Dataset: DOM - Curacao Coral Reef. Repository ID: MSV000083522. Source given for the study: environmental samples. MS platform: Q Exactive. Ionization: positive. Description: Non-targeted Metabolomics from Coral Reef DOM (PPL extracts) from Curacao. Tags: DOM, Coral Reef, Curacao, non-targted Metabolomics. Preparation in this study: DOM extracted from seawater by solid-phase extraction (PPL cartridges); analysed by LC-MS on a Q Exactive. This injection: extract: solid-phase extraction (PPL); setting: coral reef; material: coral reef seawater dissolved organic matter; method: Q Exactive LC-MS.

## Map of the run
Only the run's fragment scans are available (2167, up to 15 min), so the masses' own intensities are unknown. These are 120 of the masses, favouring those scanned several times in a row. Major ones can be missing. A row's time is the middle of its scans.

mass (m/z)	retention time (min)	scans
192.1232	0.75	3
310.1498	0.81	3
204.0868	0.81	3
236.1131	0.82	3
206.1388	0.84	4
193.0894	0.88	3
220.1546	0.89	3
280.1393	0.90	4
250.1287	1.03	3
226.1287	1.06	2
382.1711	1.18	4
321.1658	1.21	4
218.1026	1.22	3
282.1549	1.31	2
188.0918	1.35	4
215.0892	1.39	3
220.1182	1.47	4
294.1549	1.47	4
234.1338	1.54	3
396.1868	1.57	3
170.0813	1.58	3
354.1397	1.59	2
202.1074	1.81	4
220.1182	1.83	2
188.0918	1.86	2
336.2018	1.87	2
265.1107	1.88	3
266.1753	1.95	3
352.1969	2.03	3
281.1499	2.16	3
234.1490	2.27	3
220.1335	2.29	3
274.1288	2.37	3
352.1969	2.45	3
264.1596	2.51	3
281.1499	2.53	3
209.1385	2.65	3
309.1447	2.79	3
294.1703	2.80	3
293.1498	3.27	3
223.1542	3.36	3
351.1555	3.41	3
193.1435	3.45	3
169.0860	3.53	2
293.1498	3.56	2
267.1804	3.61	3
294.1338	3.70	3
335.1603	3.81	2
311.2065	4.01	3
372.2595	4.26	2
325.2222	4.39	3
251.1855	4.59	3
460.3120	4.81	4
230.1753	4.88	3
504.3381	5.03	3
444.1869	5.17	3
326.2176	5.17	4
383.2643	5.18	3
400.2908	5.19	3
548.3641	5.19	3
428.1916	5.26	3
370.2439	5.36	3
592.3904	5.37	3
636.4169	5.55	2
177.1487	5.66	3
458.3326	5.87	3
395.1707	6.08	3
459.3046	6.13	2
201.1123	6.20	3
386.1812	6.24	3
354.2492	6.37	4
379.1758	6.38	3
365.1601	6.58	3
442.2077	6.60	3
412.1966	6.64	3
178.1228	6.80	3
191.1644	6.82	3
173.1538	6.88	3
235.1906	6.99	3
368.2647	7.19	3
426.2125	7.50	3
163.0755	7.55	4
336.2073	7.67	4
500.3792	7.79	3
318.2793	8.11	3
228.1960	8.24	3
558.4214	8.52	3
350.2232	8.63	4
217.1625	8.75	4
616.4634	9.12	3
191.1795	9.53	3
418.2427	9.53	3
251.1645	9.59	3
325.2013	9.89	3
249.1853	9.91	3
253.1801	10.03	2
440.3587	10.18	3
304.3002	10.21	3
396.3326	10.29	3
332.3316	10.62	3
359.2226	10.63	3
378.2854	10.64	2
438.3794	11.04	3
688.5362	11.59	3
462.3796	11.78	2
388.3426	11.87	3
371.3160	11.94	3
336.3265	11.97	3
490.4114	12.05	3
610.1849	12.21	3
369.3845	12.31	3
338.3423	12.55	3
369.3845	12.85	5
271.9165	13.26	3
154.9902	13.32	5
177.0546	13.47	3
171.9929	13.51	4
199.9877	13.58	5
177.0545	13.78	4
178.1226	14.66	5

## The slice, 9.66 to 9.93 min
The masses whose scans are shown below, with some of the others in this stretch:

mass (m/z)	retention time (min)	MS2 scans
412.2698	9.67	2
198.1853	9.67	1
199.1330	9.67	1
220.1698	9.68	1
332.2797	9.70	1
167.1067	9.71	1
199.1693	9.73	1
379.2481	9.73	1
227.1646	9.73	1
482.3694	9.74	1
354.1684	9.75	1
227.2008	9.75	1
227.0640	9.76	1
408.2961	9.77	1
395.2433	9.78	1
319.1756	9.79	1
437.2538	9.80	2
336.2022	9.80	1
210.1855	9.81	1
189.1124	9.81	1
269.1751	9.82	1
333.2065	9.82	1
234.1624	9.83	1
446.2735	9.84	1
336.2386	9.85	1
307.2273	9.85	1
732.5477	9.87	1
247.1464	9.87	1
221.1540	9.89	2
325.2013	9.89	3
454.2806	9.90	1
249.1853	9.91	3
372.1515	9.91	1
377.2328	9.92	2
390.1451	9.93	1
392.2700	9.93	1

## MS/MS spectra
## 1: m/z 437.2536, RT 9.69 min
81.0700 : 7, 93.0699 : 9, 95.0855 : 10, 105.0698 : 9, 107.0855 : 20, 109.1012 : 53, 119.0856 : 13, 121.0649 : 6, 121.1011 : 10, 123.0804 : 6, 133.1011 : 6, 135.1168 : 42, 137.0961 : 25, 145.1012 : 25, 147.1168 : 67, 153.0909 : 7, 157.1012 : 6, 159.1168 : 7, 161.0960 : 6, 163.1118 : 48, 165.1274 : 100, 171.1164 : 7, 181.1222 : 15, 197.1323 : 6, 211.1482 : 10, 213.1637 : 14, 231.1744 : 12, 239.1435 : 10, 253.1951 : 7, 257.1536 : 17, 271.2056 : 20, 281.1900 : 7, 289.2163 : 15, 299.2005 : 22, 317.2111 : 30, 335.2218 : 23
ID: Ion C24H37O7+, likely [M+H]+ of C24H36O7; structure open. Confidence 0.72.
Peak formulas, by exact mass: 81.0700: C6H9+; 93.0699: C7H9+; 95.0855: C7H11+; 105.0698: C8H9+; 107.0855: C8H11+; 109.1012: C8H13+; 119.0856: C9H11+; 121.0649: C8H9O+; 121.1011: C9H13+; 123.0804: C8H11O+; 133.1011: C10H13+; 135.1168: C10H15+; 137.0961: C9H13O+; 145.1012: C11H13+; 147.1168: C11H15+; 153.0909: C9H13O2+; 157.1012: C12H13+; 159.1168: C12H15+; 161.0960: C11H13O+; 163.1118: C11H15O+; 165.1274: C11H17O+; 171.1164: C13H15+; 181.1222: C11H17O2+; 197.1323: C15H17+; 211.1482: C16H19+; 213.1637: C16H21+; 231.1744: C16H23O+; 239.1435: C17H19O+; 253.1951: C19H25+; 257.1536: C17H21O2+; 271.2056: C19H27O+; 289.2163: C19H29O2+; 299.2005: C20H27O2+; 317.2111: C20H29O3+; 335.2218: C20H31O4+

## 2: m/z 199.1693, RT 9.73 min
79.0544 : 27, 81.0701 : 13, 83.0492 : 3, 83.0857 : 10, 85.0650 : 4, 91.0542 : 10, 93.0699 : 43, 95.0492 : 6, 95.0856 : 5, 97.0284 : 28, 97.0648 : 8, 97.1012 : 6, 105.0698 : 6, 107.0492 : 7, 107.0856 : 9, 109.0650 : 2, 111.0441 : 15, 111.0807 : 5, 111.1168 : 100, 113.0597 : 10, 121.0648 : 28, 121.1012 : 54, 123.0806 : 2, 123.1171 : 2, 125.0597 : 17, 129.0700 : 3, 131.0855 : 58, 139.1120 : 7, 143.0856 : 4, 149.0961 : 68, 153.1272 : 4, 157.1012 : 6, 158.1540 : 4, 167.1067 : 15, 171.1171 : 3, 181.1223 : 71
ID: Ion C12H23O2+, likely [M+H]+ of C12H22O2; structure open.

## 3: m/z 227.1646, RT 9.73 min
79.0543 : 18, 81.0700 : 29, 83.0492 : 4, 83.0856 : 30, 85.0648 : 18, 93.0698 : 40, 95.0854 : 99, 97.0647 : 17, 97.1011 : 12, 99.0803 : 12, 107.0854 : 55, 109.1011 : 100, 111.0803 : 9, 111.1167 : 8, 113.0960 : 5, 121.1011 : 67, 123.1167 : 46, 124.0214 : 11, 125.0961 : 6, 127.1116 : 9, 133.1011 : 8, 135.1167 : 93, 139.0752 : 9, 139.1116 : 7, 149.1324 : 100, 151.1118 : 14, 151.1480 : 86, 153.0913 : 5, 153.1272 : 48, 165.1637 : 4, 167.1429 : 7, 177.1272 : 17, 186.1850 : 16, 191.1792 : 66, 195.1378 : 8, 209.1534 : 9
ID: [M+H]+ of C13H22O3; a weak lead is Methyl dihydrojasmonate, CCCCCC1C(=O)CCC1CC(=O)OC or something close to it. Confidence 0.50.
Peak formulas, by exact mass: 79.0543: C6H7+; 81.0700: C6H9+; 83.0492: C5H7O+; 83.0856: C6H11+; 85.0648: C5H9O+; 93.0698: C7H9+; 95.0854: C7H11+; 97.0647: C6H9O+; 97.1011: C7H13+; 99.0803: C6H11O+; 107.0854: C8H11+; 109.1011: C8H13+; 111.0803: C7H11O+; 111.1167: C8H15+; 113.0960: C7H13O+; 121.1011: C9H13+; 123.1167: C9H15+; 125.0961: C8H13O+; 127.1116: C8H15O+; 133.1011: C10H13+; 135.1167: C10H15+; 139.0752: C8H11O2+; 139.1116: C9H15O+; 149.1324: C11H17+; 151.1118: C10H15O+; 151.1480: C11H19+; 153.0913: C9H13O2+; 153.1272: C10H17O+; 165.1637: C12H21+; 167.1429: C11H19O+; 177.1272: C12H17O+; 195.1378: C12H19O2+; 209.1534: C13H21O2+
Chance of each structure for C13H22O3 [M+H]+: Methyl dihydrojasmonate, CCCCCC1C(=O)CCC1CC(=O)OC (0.44); none of these (0.56)

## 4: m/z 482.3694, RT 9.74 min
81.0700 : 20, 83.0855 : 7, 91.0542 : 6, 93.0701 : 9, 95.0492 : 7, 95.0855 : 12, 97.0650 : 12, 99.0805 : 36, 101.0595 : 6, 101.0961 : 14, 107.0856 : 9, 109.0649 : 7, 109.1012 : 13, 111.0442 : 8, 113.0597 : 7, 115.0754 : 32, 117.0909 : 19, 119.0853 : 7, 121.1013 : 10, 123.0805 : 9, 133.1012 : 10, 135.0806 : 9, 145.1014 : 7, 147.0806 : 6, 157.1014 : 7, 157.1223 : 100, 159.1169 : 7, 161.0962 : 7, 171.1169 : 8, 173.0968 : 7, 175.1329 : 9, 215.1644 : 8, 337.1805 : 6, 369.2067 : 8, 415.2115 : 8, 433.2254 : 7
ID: Ion C24H52NO8+, likely [M+NH4]+ of C24H48O8; structure open. Confidence 0.90.
Peak formulas, by exact mass: 81.0700: C6H9+; 83.0855: C6H11+; 91.0542: C7H7+; 93.0701: C7H9+; 95.0492: C6H7O+; 95.0855: C7H11+; 97.0650: C6H9O+; 99.0805: C6H11O+; 101.0595: C5H9O2+; 101.0961: C6H13O+; 107.0856: C8H11+; 109.0649: C7H9O+; 109.1012: C8H13+; 111.0442: C6H7O2+; 113.0597: C6H9O2+; 115.0754: C6H11O2+; 117.0909: C6H13O2+; 119.0853: C9H11+; 121.1013: C9H13+; 123.0805: C8H11O+; 133.1012: C10H13+; 135.0806: C9H11O+; 145.1014: C11H13+; 147.0806: C10H11O+; 157.1014: C12H13+; 157.1223: C9H17O2+; 159.1169: C12H15+; 161.0962: C11H13O+; 171.1169: C13H15+; 173.0968: C12H13O+; 175.1329: C9H19O3+; 215.1644: C12H23O3+

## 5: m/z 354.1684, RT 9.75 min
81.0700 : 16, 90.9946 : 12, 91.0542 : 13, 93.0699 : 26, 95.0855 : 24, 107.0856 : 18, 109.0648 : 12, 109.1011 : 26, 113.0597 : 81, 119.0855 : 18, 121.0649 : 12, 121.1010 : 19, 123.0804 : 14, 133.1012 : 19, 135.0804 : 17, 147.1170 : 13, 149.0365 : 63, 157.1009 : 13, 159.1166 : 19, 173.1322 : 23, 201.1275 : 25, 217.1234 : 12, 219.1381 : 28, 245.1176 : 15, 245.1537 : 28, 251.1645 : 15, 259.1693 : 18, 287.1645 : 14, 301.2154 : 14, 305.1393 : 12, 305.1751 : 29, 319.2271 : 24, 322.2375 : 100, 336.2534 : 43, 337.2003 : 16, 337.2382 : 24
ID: Low-mass fragments fit 173.1322 C13H17+, 159.1166 C12H15+, 157.1009 C12H13+, 147.1170 C11H15+, 135.0804 C9H11O+, 133.1012 C10H13+, 123.0804 C8H11O+, 121.1010 C9H13+, 121.0649 C8H9O+, 119.0855 C9H11+, 113.0597 C6H9O2+, 109.1011 C8H13+, 109.0648 C7H9O+, 107.0856 C8H11+, 95.0855 C7H11+, 93.0699 C7H9+, 91.0542 C7H7+, 81.0700 C6H9+. No confident formula. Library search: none.

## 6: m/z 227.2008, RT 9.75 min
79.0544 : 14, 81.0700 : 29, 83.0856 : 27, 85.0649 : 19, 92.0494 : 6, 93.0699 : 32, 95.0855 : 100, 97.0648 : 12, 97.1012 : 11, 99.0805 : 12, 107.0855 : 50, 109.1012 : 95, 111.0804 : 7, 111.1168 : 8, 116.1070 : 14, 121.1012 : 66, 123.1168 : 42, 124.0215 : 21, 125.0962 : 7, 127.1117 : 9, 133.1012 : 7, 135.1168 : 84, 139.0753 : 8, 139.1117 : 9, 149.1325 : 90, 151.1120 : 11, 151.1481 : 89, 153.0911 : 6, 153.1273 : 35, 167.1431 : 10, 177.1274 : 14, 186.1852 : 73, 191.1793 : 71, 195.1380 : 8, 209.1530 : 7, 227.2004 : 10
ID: Ion C14H27O2+, likely [M+H]+ of C14H26O2; structure open. Confidence 0.95.
Peak formulas, by exact mass: 79.0544: C6H7+; 81.0700: C6H9+; 83.0856: C6H11+; 85.0649: C5H9O+; 93.0699: C7H9+; 95.0855: C7H11+; 97.0648: C6H9O+; 97.1012: C7H13+; 99.0805: C6H11O+; 107.0855: C8H11+; 109.1012: C8H13+; 111.0804: C7H11O+; 111.1168: C8H15+; 121.1012: C9H13+; 123.1168: C9H15+; 125.0962: C8H13O+; 127.1117: C8H15O+; 139.1117: C9H15O+; 149.1325: C11H17+; 151.1481: C11H19+; 153.1273: C10H17O+; 167.1431: C11H19O+; 191.1793: C14H23+; 227.2004: C14H27O2+ precursor

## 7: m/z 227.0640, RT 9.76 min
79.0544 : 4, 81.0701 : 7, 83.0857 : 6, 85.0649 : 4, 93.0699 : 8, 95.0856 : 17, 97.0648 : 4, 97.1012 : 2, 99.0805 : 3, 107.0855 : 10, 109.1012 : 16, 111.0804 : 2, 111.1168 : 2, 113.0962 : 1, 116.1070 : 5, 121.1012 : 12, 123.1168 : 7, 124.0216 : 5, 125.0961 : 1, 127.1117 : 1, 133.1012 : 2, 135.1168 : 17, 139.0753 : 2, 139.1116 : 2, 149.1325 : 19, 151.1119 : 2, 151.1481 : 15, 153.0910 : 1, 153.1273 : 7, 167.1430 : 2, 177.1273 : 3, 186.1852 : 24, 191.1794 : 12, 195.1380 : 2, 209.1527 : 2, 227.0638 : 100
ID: No confident formula. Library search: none.

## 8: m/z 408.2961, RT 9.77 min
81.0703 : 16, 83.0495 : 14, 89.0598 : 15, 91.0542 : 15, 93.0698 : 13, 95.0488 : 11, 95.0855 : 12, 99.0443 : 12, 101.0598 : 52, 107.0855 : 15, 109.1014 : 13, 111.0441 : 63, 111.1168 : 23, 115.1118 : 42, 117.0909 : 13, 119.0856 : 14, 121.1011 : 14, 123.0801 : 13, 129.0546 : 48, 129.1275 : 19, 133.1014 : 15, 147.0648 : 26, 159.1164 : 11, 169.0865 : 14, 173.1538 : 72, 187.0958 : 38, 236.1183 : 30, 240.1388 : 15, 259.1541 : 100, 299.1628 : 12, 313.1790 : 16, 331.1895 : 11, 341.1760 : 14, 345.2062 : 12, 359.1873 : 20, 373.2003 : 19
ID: Tentative composition C20H42NO7+. Another ion of the same compound would help confirm this. Confidence 0.80.
Peak formulas, by exact mass: 81.0703: C6H9+; 83.0495: C5H7O+; 89.0598: C4H9O2+; 91.0542: C7H7+; 93.0698: C7H9+; 95.0488: C6H7O+; 95.0855: C7H11+; 99.0443: C5H7O2+; 101.0598: C5H9O2+; 107.0855: C8H11+; 109.1014: C8H13+; 111.0441: C6H7O2+; 111.1168: C8H15+; 115.1118: C7H15O+; 117.0909: C6H13O2+; 119.0856: C9H11+; 121.1011: C9H13+; 123.0801: C8H11O+; 129.0546: C6H9O3+; 129.1275: C8H17O+; 133.1014: C10H13+; 147.0648: C6H11O4+; 159.1164: C12H15+; 169.0865: C9H13O3+; 173.1538: C10H21O2+; 187.0958: C9H15O4+

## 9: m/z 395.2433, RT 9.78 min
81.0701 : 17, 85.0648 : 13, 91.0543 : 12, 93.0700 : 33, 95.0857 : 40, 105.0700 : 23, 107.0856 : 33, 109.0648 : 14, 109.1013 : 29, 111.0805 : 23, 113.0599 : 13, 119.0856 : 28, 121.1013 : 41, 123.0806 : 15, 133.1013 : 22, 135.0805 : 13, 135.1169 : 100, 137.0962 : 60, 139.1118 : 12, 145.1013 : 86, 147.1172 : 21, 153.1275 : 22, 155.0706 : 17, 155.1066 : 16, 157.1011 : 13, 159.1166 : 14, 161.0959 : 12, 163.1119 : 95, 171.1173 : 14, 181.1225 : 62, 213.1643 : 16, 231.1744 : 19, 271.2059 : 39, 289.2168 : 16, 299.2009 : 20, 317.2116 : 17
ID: Ion C22H35O6+, likely [M+H]+ of C22H34O6; structure open. Confidence 0.86.
Peak formulas, by exact mass: 81.0701: C6H9+; 85.0648: C5H9O+; 91.0543: C7H7+; 93.0700: C7H9+; 95.0857: C7H11+; 105.0700: C8H9+; 107.0856: C8H11+; 109.0648: C7H9O+; 109.1013: C8H13+; 111.0805: C7H11O+; 113.0599: C6H9O2+; 119.0856: C9H11+; 121.1013: C9H13+; 123.0806: C8H11O+; 133.1013: C10H13+; 135.0805: C9H11O+; 135.1169: C10H15+; 137.0962: C9H13O+; 139.1118: C9H15O+; 145.1013: C11H13+; 147.1172: C11H15+; 153.1275: C10H17O+; 155.0706: C8H11O3+; 155.1066: C9H15O2+; 157.1011: C12H13+; 159.1166: C12H15+; 161.0959: C11H13O+; 163.1119: C11H15O+; 171.1173: C13H15+; 181.1225: C11H17O2+; 213.1643: C16H21+; 231.1744: C16H23O+; 271.2059: C19H27O+; 289.2168: C19H29O2+; 299.2009: C20H27O2+; 317.2116: C20H29O3+

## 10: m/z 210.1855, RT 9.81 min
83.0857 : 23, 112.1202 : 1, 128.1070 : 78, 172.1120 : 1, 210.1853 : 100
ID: Ion C13H24NO+, likely [M+H]+ of C13H23NO; structure open. Confidence 0.85.
Peak formulas, by exact mass: 83.0857: C6H11+; 128.1070: C7H14NO+; 210.1853: C13H24NO+ precursor
Chance of each structure for C13H23NO [M+H]+: N,N-dicyclohexylformamide, O=CN(C1CCCCC1)C1CCCCC1 (0.05); N-cyclohexylcyclohexanecarboxamide, O=C(NC1CCCCC1)C1CCCCC1 (0.05); none of these (0.90)

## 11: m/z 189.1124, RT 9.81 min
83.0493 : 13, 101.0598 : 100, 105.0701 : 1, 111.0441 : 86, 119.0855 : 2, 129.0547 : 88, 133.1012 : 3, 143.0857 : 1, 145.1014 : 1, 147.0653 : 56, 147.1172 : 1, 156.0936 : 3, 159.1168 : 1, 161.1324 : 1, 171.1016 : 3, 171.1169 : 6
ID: Ion C9H17O4+, likely [M+H]+ of C9H16O4; structure open. Confidence 0.99. Class: Fatty Acyls.
Peak formulas, by exact mass: 83.0493: C5H7O+; 101.0598: C5H9O2+; 111.0441: C6H7O2+; 129.0547: C6H9O3+; 147.0653: C6H11O4+
Chance of each structure for C9H16O4 [M+H]+: 6-oxo-6-propoxyhexanoic acid, CCCOC(=O)CCCCC(=O)O (0.23); propyl 2,3-dihydroxy-4-methylpent-3-enoate, CCCOC(=O)C(O)C(O)=C(C)C (0.06); none of these (0.71)

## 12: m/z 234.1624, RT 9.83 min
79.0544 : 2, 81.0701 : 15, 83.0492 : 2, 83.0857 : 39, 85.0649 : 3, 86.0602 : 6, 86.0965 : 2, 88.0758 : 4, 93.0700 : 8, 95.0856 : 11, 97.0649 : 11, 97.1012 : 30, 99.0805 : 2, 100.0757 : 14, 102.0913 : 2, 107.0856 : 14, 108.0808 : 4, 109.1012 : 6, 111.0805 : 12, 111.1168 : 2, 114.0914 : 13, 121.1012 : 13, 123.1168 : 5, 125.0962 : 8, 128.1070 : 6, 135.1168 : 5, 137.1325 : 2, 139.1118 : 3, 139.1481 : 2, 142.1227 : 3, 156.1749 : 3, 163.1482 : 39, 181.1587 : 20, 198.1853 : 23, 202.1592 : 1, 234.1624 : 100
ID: Tentative composition C12H25ClNO+. Confidence 0.79.
Peak formulas, by exact mass: 79.0544: C6H7+; 81.0701: C6H9+; 83.0492: C5H7O+; 83.0857: C6H11+; 85.0649: C5H9O+; 86.0602: C4H8NO+; 86.0965: C5H12N+; 88.0758: C4H10NO+; 93.0700: C7H9+; 95.0856: C7H11+; 97.0649: C6H9O+; 97.1012: C7H13+; 99.0805: C6H11O+; 100.0757: C5H10NO+; 102.0913: C5H12NO+; 107.0856: C8H11+; 109.1012: C8H13+; 111.0805: C7H11O+; 111.1168: C8H15+; 114.0914: C6H12NO+; 121.1012: C9H13+; 123.1168: C9H15+; 125.0962: C8H13O+; 128.1070: C7H14NO+; 137.1325: C10H17+; 139.1481: C10H19+; 142.1227: C8H16NO+; 156.1749: C10H22N+; 198.1853: C12H24NO+; 234.1624: C12H25ClNO+ precursor

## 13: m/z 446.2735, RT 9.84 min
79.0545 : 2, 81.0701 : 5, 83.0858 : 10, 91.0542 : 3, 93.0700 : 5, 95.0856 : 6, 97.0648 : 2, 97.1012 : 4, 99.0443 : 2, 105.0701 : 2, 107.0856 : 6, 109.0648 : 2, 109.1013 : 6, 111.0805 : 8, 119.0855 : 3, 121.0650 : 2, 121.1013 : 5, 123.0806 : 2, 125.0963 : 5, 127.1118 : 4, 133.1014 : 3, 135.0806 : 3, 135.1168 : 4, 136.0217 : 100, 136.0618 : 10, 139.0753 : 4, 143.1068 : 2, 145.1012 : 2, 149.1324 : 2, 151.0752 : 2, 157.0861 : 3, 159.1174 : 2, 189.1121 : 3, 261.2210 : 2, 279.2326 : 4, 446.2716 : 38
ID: Low-mass fragments fit 136.0618 C5H6N5+, 125.0963 C8H13O+, 111.0805 C7H11O+, 109.1013 C8H13+, 107.0856 C8H11+, 95.0856 C7H11+, 93.0700 C7H9+, 83.0858 C6H11+, 81.0701 C6H9+. Tentative formulas, best first: C26H40NO3S+ 0.43. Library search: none.

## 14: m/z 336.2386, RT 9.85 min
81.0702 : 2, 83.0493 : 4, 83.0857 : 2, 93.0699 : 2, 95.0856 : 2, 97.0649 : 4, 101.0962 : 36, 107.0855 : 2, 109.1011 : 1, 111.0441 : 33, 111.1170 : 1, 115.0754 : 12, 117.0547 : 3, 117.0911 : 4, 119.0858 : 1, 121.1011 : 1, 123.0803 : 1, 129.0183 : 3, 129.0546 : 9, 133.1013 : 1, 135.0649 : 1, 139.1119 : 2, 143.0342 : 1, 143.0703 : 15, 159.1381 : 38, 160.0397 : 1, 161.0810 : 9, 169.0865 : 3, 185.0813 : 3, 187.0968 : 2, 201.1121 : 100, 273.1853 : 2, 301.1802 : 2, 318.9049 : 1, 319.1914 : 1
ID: Tentative composition C16H34NO6+. The call may need more than this one scan. Confidence 0.55.
Peak formulas, by exact mass: 83.0493: C5H7O+; 101.0962: C6H13O+; 111.0441: C6H7O2+; 115.0754: C6H11O2+; 129.0546: C6H9O3+; 143.0703: C7H11O3+; 159.1381: C9H19O2+; 161.0810: C7H13O4+

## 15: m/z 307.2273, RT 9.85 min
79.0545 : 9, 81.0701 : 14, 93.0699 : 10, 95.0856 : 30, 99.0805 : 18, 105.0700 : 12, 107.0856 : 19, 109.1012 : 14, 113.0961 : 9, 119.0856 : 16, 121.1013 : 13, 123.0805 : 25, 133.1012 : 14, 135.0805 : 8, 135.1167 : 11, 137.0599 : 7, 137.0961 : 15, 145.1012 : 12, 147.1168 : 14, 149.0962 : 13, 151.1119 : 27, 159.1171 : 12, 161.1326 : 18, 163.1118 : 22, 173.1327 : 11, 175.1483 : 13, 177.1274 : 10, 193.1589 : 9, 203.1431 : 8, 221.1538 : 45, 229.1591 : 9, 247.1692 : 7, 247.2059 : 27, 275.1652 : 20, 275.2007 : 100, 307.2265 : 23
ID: Ion formula C19H31O3+; adduct and structure open. Confidence 1.00.
Peak formulas, by exact mass: 79.0545: C6H7+; 81.0701: C6H9+; 93.0699: C7H9+; 95.0856: C7H11+; 99.0805: C6H11O+; 105.0700: C8H9+; 107.0856: C8H11+; 109.1012: C8H13+; 113.0961: C7H13O+; 119.0856: C9H11+; 121.1013: C9H13+; 123.0805: C8H11O+; 133.1012: C10H13+; 135.0805: C9H11O+; 135.1167: C10H15+; 137.0599: C8H9O2+; 137.0961: C9H13O+; 145.1012: C11H13+; 147.1168: C11H15+; 149.0962: C10H13O+; 151.1119: C10H15O+; 159.1171: C12H15+; 161.1326: C12H17+; 163.1118: C11H15O+; 173.1327: C13H17+; 175.1483: C13H19+; 177.1274: C12H17O+; 193.1589: C13H21O+; 203.1431: C14H19O+; 221.1538: C14H21O2+; 229.1591: C16H21O+; 247.1692: C16H23O2+; 247.2059: C17H27O+; 275.2007: C18H27O2+; 307.2265: C19H31O3+ precursor

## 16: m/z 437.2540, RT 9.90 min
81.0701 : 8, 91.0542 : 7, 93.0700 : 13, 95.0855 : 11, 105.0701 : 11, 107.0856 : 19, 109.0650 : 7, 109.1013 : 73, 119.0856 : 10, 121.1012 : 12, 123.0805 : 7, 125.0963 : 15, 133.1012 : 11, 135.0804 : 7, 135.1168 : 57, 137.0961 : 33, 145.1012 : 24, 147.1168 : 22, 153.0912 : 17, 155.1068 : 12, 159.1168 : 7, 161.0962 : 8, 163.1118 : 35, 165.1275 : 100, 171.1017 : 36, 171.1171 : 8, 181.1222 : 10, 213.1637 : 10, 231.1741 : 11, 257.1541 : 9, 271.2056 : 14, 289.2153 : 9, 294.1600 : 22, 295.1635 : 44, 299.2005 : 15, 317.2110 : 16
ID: Ion C24H37O7+, likely [M+H]+ of C24H36O7; structure open. Confidence 0.71.
Peak formulas, by exact mass: 81.0701: C6H9+; 91.0542: C7H7+; 93.0700: C7H9+; 95.0855: C7H11+; 105.0701: C8H9+; 107.0856: C8H11+; 109.0650: C7H9O+; 109.1013: C8H13+; 119.0856: C9H11+; 121.1012: C9H13+; 123.0805: C8H11O+; 125.0963: C8H13O+; 133.1012: C10H13+; 135.0804: C9H11O+; 135.1168: C10H15+; 137.0961: C9H13O+; 145.1012: C11H13+; 147.1168: C11H15+; 153.0912: C9H13O2+; 155.1068: C9H15O2+; 159.1168: C12H15+; 161.0962: C11H13O+; 163.1118: C11H15O+; 165.1275: C11H17O+; 171.1017: C9H15O3+; 171.1171: C13H15+; 181.1222: C11H17O2+; 213.1637: C16H21+; 231.1741: C16H23O+; 257.1541: C17H21O2+; 271.2056: C19H27O+; 289.2153: C19H29O2+; 299.2005: C20H27O2+; 317.2110: C20H29O3+

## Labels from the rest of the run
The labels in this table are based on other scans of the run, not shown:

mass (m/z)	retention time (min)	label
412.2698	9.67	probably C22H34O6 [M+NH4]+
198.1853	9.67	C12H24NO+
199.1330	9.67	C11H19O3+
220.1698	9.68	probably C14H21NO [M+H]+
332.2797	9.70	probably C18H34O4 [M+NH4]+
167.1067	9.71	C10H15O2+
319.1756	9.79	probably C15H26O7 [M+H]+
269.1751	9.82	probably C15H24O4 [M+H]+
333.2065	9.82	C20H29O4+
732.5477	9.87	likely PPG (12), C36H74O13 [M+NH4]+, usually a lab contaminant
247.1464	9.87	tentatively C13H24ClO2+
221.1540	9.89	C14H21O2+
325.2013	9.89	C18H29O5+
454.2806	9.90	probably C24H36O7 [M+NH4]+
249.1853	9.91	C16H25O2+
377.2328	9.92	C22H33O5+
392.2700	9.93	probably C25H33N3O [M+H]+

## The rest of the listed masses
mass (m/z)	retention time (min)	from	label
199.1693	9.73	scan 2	probably C12H22O2 [M+H]+
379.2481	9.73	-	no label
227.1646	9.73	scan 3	tentatively Methyl dihydrojasmonate or an isomer, C13H22O3 [M+H]+
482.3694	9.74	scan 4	probably C24H48O8 [M+NH4]+
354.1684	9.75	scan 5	no label
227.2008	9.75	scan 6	probably C14H26O2 [M+H]+
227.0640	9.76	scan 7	no label
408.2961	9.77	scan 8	tentatively C20H42NO7+
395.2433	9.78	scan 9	probably C22H34O6 [M+H]+
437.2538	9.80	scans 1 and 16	probably C24H36O7 [M+H]+
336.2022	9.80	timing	probably [M+NH4]+ of the molecule that gives 319.1756 (C15H26O7)
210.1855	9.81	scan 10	probably C13H23NO [M+H]+
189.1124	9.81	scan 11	probably C9H16O4 [M+H]+
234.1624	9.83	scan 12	tentatively C12H25ClNO+
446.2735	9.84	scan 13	no label
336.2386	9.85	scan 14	tentatively C16H34NO6+
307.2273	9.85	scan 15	C19H31O3+
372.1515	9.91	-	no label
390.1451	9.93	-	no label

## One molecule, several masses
- At 9.79 min, 2 masses probably come from one molecule, C15H26O7: 319.1756 [M+H]+ and 336.2022 [M+NH4]+.